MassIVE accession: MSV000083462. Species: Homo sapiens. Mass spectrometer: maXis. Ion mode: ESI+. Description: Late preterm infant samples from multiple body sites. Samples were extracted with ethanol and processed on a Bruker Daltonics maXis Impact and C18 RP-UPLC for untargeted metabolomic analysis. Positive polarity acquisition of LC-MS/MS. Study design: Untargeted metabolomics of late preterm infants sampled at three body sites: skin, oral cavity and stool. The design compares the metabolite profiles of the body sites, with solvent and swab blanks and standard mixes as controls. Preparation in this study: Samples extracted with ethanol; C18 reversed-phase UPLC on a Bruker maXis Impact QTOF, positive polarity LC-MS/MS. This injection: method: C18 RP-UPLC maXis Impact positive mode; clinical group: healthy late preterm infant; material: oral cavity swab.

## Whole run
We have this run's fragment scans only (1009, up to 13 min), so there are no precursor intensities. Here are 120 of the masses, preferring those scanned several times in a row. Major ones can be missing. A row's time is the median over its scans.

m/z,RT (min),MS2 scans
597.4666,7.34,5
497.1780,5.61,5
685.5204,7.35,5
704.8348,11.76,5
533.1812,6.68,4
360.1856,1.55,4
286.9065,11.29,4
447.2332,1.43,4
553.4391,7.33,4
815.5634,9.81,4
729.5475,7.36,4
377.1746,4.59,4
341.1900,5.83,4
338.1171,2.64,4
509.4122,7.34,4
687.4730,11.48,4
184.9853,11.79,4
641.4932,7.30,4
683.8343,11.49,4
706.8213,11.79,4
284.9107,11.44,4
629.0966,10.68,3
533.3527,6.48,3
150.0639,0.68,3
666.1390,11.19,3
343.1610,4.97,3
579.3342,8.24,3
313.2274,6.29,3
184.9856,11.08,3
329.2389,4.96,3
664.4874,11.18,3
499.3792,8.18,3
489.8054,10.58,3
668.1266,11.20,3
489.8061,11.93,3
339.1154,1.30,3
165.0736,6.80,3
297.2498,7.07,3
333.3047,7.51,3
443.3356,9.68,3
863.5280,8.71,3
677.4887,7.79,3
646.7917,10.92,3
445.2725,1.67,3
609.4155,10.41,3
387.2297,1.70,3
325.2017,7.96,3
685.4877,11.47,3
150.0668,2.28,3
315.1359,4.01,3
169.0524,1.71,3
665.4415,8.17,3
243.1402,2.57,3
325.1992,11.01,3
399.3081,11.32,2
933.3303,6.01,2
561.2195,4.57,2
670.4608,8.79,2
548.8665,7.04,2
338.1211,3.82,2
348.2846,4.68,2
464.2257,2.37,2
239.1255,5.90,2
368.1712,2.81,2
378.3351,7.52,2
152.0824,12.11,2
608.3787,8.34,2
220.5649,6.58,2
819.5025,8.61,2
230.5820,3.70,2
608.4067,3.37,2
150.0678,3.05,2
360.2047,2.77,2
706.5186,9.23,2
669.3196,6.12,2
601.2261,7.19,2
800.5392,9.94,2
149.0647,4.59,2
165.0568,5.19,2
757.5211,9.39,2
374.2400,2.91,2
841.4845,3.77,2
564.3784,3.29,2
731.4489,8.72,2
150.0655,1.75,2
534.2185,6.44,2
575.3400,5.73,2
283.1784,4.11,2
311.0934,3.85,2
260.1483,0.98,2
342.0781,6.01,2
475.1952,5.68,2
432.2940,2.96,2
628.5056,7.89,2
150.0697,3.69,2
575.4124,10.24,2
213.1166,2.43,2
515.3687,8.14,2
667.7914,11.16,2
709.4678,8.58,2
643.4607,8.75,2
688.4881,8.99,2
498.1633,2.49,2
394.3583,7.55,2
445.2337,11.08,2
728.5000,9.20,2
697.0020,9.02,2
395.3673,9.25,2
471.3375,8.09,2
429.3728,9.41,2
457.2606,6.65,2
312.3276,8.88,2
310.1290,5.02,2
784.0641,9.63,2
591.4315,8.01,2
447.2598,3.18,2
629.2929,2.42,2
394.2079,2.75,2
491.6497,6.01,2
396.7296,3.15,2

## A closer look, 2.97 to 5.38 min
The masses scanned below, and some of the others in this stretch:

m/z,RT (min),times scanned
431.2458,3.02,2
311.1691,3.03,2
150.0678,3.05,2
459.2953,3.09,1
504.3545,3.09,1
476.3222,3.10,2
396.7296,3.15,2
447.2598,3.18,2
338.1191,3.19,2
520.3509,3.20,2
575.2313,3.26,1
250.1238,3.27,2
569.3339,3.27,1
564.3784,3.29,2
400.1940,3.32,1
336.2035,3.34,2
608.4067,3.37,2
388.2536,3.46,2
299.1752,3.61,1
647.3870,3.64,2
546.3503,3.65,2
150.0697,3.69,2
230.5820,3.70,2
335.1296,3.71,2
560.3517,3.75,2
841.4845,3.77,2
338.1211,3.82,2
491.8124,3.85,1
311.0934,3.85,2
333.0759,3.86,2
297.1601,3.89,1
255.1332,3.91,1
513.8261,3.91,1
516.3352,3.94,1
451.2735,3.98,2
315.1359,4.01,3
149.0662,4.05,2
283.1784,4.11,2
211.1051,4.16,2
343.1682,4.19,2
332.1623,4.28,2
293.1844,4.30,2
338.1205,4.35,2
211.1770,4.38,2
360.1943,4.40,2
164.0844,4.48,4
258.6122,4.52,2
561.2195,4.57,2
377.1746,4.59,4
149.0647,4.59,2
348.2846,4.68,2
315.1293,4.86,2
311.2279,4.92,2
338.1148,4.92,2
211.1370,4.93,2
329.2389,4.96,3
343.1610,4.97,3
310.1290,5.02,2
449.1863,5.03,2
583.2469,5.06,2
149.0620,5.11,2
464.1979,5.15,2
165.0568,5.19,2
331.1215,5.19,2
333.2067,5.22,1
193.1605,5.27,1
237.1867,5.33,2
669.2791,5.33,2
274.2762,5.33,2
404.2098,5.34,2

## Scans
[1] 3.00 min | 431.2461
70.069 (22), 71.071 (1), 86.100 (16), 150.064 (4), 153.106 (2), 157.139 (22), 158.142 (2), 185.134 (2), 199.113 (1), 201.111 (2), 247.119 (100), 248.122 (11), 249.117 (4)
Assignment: Ion formula probably C19H35N4O7+. A better scan would help confirm this. Confidence 0.68.
Peaks: 247.119: C11H19O6+

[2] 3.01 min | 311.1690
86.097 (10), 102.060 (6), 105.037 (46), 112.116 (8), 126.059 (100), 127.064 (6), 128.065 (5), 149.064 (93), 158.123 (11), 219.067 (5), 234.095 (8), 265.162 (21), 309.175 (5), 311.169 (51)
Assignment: Precursor loses CH2O2 to 265.162. Small ions: 86.097 C5H12N+. Formula: undetermined. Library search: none.

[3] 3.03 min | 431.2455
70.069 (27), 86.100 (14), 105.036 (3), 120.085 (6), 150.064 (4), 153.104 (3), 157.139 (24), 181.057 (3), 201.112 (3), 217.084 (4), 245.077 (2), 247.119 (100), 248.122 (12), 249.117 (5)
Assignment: Ion formula probably C19H35N4O7+. A better scan would help confirm this. Confidence 0.68.
Peaks: 247.119: C11H19O6+; 249.117: C8H17N4O5+

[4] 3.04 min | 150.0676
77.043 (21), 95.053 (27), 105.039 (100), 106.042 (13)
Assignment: Ion formula probably C7H8N3O+. A better scan would help confirm this. Much of the strong signal is not assigned to this ion.

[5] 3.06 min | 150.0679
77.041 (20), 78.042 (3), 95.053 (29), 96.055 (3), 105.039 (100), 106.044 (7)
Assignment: Ion formula probably C7H8N3O+. A better scan would help confirm this. Much of the strong signal is not assigned to this ion.

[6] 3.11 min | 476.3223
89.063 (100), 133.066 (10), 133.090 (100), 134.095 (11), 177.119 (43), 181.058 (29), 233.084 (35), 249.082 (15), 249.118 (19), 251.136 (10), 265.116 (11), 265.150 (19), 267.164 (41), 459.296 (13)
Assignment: Precursor loses NH3 to 459.296. Formula: undetermined. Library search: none.

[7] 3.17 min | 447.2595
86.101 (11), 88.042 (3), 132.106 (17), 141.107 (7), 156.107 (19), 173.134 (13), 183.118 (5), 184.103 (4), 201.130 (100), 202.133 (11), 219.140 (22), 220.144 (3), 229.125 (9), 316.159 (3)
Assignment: C21H36N4NaO5+; most likely C21H36N4O5 as [M+Na]+. No structure assigned. Another ion of the same compound would help confirm this. Confidence 0.93.
Peaks: 173.134: C13H17+; 183.118: C14H15+; 201.130: C14H17O+; 219.140: C14H19O2+; 229.125: C15H17O2+

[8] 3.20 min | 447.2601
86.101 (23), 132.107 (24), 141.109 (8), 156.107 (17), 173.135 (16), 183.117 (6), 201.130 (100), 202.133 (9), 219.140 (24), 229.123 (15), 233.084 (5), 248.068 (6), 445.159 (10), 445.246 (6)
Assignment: C21H36N4NaO5+; most likely C21H36N4O5 as [M+Na]+. No structure assigned. Another ion of the same compound would help confirm this. Confidence 0.90.
Peaks: 201.130: C14H17O+; 219.140: C14H19O2+; 229.123: C15H17O2+

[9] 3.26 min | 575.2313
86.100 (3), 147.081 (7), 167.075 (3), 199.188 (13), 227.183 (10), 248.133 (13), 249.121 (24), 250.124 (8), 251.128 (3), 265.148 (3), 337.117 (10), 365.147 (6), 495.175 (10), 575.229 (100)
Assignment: Ion formula probably C31H36NaO9+. A better scan would help confirm this.

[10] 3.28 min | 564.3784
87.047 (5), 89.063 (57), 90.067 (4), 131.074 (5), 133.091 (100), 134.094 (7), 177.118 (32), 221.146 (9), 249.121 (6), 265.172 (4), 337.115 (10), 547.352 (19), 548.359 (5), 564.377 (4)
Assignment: Ion formula probably C28H54NO10+. The call may need more than this one scan. Confidence 0.59.
Peaks: 337.115: C13H21O10+; 547.352: C28H51O10+ loss of NH3; 564.377: precursor

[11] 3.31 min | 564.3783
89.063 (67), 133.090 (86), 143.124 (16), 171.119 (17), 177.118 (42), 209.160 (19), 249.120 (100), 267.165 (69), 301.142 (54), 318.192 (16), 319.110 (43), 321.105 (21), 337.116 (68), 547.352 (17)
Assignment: Ion formula probably C28H54NO10+. The call may need more than this one scan. Confidence 0.61.
Peaks: 171.119: C13H15+; 301.142: C18H21O4+; 318.192: C15H28NO6+; 337.116: C13H21O10+; 547.352: C28H51O10+ loss of NH3

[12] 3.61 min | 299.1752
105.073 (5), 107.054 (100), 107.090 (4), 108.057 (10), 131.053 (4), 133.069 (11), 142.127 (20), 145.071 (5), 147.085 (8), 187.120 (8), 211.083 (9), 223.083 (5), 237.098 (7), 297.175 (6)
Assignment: Ion formula probably C18H23N2O2+. Much of the strong signal is not assigned to this ion.

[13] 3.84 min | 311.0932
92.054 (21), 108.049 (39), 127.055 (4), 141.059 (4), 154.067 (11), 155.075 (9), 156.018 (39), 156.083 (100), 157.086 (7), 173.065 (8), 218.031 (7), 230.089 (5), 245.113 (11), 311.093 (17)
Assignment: Formula: undetermined. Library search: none.

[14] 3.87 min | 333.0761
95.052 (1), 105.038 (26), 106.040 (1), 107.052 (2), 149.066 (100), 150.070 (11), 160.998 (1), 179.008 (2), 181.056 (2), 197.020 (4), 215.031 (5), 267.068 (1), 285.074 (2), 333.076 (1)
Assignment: Formula: undetermined. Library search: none.

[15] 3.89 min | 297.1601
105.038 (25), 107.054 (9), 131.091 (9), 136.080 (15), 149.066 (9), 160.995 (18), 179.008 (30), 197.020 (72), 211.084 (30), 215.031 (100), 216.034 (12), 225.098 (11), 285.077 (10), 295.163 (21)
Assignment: Ion formula probably C18H21N2O2+. A better scan would help confirm this. Much of the strong signal is not assigned to this ion.

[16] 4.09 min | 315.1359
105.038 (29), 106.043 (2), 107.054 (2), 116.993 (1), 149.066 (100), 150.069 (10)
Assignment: Ion formula probably C16H24ClO4+. Another ion of the same compound would help confirm this. Much of the strong signal is not assigned to this ion.

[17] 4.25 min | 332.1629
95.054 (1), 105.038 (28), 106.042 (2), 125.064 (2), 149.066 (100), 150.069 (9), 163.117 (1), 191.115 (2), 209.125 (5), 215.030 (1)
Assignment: Ion formula probably C16H27ClNO4+. A better scan would help confirm this. Much of the strong signal is not assigned to this ion.

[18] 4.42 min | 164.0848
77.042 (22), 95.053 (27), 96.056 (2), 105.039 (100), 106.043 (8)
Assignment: Tentative formulas, best first: C5H14N3OS+ 0.28. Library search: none.

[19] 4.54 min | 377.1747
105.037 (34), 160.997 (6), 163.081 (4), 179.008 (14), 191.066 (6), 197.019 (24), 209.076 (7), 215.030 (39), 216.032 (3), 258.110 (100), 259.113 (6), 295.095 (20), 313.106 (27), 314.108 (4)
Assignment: Tentative formulas, best first: C16H29N2O6S+ 0.14. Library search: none.

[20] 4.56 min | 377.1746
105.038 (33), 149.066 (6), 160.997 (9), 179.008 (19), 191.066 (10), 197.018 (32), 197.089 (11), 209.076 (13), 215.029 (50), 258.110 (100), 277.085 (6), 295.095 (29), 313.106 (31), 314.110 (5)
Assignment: Tentative formulas, best first: C16H29N2O6S+ 0.13. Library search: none.

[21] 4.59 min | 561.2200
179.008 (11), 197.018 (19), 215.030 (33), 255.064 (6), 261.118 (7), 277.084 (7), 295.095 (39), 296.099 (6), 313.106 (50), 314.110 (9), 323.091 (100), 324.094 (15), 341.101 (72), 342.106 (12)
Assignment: Tentative formulas, best first: C26H33N4O10+ 0.09. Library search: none.

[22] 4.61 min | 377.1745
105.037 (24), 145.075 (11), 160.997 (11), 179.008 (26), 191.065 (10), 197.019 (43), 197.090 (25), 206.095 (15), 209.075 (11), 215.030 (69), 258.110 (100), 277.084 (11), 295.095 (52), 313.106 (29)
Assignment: Tentative formulas, best first: C16H29N2O6S+ 0.12. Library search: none.

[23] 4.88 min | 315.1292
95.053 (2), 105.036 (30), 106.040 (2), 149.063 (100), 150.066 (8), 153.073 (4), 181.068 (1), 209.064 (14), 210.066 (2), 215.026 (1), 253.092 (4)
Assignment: Tentative formulas, best first: C16H19N4OS+ 0.15. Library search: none.

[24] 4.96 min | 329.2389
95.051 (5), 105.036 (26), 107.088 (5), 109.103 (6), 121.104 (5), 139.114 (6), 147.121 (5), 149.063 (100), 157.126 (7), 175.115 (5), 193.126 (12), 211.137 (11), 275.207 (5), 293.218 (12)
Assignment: Precursor loses 2 H2O to 293.218. Small ions: 107.088 C8H11+. Formula: undetermined. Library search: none.

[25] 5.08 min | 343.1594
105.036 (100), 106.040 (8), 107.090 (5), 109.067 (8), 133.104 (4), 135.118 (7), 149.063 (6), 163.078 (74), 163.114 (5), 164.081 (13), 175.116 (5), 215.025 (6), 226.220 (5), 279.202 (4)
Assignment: Ion formula probably C20H24ClN2O+. A better scan would help confirm this. Confidence 0.68.
Peaks: 109.067: C7H9O+; 135.118: C10H15+; 163.114: C11H15O+; 215.025: C13H8ClO+

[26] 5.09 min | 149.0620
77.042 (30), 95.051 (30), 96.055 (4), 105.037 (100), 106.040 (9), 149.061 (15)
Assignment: Small ions: 95.051 C6H7O+. Tentative formulas, best first: C6H13O2S+ 0.24. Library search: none.

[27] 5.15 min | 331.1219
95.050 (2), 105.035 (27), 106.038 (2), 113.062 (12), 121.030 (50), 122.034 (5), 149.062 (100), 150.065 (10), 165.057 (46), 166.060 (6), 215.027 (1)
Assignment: C18H19O6+; most likely C18H18O6 as [M+H]+. No structure assigned. A better scan would help confirm this. Confidence 0.90.
Ranked candidates for C18H18O6 [M+H]+: 0.14 O=C(OCCOCCOC(=O)c1ccc(O)cc1)c1ccccc1 (in silico); 0.05 O=C(OCCOCCOC(=O)c1ccccc1O)c1ccccc1 (in silico); 0.81 not listed
Peaks: 105.035: C7H5O+; 121.030: C7H5O2+; 149.062: C9H9O2+; 165.057: C9H9O3+

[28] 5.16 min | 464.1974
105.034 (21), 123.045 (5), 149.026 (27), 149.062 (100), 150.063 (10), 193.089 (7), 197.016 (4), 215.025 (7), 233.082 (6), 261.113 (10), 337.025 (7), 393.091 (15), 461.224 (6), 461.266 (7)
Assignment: Ion formula probably C23H30NO9+. Confidence 0.83.
Peaks: 105.034: C7H5O+; 123.045: C7H7O2+; 149.062: C9H9O2+; 233.082: C13H13O4+; 261.113: C15H17O4+

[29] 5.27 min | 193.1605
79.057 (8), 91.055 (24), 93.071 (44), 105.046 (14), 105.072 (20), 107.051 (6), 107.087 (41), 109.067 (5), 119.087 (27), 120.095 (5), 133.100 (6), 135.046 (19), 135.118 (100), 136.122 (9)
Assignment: Composition C13H21O+; not identified further. Confidence 0.99.
Peaks: 91.055: C7H7+; 93.071: C7H9+; 105.072: C8H9+ loss of C5H12O; 107.051: C7H7O+ loss of C6H14; 107.087: C8H11+ loss of C5H10O; 109.067: C7H9O+ loss of C6H12; 119.087: C9H11+ loss of C4H10O; 133.100: C10H13+ loss of C3H8O; 135.118: C10H15+ loss of C3H6O

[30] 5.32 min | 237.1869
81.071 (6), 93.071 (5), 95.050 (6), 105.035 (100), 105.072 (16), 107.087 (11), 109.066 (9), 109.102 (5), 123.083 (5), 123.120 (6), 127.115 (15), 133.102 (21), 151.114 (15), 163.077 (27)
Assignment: C15H25O2+; most likely C15H24O2 as [M+H]+. No structure assigned. Confidence 0.89.
Peaks: 81.071: C6H9+; 93.071: C7H9+; 95.050: C6H7O+; 105.035: C7H5O+; 107.087: C8H11+; 109.066: C7H9O+; 109.102: C8H13+; 133.102: C10H13+; 151.114: C10H15O+ loss of C5H10O

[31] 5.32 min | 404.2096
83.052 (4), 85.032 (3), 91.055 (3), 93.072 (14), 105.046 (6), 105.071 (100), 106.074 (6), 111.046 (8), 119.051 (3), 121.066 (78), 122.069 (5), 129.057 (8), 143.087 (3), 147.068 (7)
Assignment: Composition C22H30NO6+; not identified further. Confidence 1.00.
Peaks: 93.072: C7H9+; 105.071: C8H9+; 111.046: C6H7O2+; 121.066: C8H9O+

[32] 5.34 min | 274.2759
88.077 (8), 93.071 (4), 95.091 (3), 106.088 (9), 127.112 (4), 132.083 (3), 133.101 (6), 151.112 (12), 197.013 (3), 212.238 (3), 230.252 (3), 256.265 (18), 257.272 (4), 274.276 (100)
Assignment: Composition C16H36NO2+; not identified further. Confidence 0.92.
Peaks: 88.077: C4H10NO+; 93.071: C7H9+; 106.088: C4H12NO2+; 127.112: C8H15O+; 212.238: C14H30N+ loss of C2H6O2; 256.265: C16H34NO+ loss of H2O; 274.276: precursor

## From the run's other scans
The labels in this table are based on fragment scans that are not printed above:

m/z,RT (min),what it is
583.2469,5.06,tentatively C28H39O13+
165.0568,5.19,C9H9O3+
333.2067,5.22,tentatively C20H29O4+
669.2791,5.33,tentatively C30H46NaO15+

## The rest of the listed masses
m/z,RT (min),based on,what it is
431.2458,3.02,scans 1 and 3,tentatively C19H35N4O7+
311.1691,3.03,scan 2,unlabelled
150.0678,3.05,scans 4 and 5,tentatively C7H8N3O+ (the spectrum may be mixed)
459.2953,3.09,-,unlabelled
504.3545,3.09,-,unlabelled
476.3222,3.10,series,"likely a PEG-type polymer or detergent, one of a series with steps of C2H4O"
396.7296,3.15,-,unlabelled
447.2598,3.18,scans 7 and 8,probably C21H36N4O5 [M+Na]+
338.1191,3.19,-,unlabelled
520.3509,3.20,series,"likely a PEG-type polymer or detergent, one of a series with steps of C2H4O"
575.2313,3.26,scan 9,tentatively C31H36NaO9+
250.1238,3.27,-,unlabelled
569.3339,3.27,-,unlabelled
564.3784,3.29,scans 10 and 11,"tentatively C28H54NO10+, in a PEG-type series, so probably a contaminant"
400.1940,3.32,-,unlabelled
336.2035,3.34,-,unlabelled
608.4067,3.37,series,"likely a PEG-type polymer or detergent, one of a series with steps of C2H4O"
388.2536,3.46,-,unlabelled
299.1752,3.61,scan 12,tentatively C18H23N2O2+ (the spectrum may be mixed)
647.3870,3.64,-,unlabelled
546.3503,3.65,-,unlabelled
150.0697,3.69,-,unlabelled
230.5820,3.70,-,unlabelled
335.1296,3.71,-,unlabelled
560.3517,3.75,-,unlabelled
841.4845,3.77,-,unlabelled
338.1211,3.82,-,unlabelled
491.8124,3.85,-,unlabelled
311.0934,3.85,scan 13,unlabelled
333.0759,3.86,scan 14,unlabelled
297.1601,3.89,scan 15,tentatively C18H21N2O2+ (the spectrum may be mixed)
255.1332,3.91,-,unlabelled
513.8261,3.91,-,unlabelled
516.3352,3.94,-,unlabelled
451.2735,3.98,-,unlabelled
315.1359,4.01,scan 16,tentatively C16H24ClO4+ (the spectrum may be mixed)
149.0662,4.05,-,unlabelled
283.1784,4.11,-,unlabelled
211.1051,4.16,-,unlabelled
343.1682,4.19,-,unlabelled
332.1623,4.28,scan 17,tentatively C16H27ClNO4+ (the spectrum may be mixed)
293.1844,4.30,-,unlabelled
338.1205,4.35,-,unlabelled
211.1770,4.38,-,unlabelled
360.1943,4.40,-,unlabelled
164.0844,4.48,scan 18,unlabelled
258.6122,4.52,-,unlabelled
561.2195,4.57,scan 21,unlabelled
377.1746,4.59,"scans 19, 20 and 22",unlabelled
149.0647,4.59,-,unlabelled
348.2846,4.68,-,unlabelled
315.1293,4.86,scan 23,unlabelled
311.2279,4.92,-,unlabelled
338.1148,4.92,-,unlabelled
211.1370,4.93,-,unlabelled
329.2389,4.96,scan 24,unlabelled
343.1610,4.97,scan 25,tentatively C20H24ClN2O+
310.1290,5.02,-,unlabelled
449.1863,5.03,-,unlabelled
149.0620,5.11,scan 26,unlabelled
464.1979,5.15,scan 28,tentatively C23H30NO9+
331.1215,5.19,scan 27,probably C18H18O6 [M+H]+
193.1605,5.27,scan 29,C13H21O+
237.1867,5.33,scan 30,probably C15H24O2 [M+H]+
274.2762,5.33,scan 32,C16H36NO2+
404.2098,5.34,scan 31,C22H30NO6+